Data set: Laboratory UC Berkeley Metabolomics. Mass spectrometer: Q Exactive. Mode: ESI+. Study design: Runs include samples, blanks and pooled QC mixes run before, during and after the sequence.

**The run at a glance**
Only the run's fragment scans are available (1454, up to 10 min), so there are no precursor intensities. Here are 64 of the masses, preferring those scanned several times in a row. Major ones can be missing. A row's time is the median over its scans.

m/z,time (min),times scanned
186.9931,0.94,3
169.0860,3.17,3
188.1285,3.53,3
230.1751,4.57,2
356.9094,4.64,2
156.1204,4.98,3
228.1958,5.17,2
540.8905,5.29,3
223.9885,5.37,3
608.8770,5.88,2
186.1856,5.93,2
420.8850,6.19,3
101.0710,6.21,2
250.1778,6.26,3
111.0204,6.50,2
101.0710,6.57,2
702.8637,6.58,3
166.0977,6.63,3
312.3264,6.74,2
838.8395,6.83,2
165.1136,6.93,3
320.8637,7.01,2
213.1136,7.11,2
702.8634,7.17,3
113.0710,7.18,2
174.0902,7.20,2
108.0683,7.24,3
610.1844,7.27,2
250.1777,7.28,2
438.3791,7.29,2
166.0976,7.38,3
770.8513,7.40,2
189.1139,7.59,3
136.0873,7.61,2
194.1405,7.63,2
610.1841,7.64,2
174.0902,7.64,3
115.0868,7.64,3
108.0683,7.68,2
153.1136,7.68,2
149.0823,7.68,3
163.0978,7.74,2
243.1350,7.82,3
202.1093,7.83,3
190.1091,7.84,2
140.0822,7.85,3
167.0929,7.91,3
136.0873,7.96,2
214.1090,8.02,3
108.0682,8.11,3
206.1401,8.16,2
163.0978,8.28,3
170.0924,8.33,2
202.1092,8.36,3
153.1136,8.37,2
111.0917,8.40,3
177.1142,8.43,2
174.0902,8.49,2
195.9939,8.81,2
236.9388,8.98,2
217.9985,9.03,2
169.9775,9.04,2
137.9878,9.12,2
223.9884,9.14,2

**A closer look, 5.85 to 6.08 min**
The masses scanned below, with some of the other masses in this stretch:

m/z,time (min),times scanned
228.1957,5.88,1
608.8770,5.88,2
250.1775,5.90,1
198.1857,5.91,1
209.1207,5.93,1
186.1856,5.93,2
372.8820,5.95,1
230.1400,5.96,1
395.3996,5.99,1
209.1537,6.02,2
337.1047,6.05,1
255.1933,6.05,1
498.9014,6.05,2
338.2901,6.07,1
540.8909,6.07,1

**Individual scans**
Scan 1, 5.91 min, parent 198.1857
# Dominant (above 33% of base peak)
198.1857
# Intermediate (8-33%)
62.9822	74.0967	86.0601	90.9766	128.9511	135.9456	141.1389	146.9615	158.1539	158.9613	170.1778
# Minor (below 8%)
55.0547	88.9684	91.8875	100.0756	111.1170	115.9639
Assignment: Ion formula probably C12H24NO+. This spectrum alone may not be enough to confirm it.

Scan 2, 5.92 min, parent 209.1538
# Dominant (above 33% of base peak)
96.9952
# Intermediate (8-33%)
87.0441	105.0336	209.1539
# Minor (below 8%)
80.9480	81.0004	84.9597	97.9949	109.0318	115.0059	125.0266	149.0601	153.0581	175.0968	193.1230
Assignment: Ion formula probably C13H21O2+. This scan alone may not settle the call. Some main peaks are unassigned, so the spectrum may be mixed.

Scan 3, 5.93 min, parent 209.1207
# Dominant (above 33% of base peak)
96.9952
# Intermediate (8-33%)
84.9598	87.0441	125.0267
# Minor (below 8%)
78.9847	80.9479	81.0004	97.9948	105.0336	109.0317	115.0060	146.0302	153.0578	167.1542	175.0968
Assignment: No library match. Ranked ion formulas (unconfirmed): C9H21O3S+, score 0.24.

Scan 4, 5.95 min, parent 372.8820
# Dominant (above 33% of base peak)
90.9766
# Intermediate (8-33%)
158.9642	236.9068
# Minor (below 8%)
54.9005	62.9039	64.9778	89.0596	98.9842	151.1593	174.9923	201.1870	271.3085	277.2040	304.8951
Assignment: Likely inorganic or metal-containing ion. Estimated probability 0.80.

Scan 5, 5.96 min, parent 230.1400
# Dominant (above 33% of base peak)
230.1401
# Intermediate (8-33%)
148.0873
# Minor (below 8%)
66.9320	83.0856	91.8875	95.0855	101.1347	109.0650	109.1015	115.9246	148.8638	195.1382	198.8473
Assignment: Ion C12H16N5+, likely [M+H]+ of C12H15N5; structure open. Estimated probability 0.92. Likely class: Diazines. This scan alone may not settle the call.
Assigned peaks:
83.0856 = C6H11+
95.0855 = C7H11+
109.1015 = C8H13+
148.0873 = C8H10N3+
230.1401 = C12H16N5+ (precursor)
Possible structures for C12H15N5 [M+H]+ (probability):
34% Cc1cc(Nc2cc(C)nc(C)n2)nc(C)n1
66% not listed

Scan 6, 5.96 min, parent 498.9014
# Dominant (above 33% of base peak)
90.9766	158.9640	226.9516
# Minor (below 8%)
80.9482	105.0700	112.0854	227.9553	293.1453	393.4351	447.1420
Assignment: Likely salt cluster ion. Estimated probability 0.96.

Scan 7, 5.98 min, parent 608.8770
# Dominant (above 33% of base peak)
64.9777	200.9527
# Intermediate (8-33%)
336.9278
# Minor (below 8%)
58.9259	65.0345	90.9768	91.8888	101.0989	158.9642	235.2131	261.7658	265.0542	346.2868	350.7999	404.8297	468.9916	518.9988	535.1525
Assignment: Likely inorganic or metal-containing ion. Estimated probability 0.80.

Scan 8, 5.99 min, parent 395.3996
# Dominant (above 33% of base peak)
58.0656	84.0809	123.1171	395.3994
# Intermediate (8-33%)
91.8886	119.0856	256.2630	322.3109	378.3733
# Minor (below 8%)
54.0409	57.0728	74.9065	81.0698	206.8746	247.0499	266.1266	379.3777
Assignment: [M+H]+ of C25H50N2O; a weak lead is N-(2,2,6,6-tetramethylpiperidin-4-yl)hexadecanamide, CCCCCCCCCCCCCCCC(=O)NC1CC(C)(C)NC(C)(C)C1 or something close to it. Estimated probability 0.70. Likely class: Fatty Acyls.
Assigned peaks:
58.0656 = C3H8N+
81.0698 = C6H9+
84.0809 = C5H10N+
119.0856 = C9H11+
123.1171 = C9H15+
256.2630 = C16H34NO+
322.3109 = C21H40NO+
378.3733 = C25H48NO+
395.3994 = C25H51N2O+ (precursor)

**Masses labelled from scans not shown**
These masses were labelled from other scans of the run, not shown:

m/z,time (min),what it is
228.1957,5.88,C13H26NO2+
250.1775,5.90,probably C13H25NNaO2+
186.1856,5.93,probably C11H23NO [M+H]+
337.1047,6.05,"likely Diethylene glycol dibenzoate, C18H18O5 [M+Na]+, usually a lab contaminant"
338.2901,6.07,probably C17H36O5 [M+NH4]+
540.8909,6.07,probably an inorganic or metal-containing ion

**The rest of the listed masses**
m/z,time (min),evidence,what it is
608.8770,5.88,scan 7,probably an inorganic or metal-containing ion
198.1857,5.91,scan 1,tentatively C12H24NO+
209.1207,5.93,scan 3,unassigned
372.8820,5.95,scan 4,probably an inorganic or metal-containing ion
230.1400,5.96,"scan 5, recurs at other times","probably C12H15N5 [M+H]+ (perhaps background, or a peak's tail)"
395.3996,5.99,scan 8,"tentatively N-(2,2,6,6-tetramethylpiperidin-4-yl)hexadecanamide or an isomer, C25H50N2O [M+H]+, usually a lab contaminant"
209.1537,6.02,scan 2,tentatively C13H21O2+ (the spectrum may be mixed)
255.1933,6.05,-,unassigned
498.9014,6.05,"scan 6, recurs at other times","probably a salt cluster ion (perhaps background, or a peak's tail)"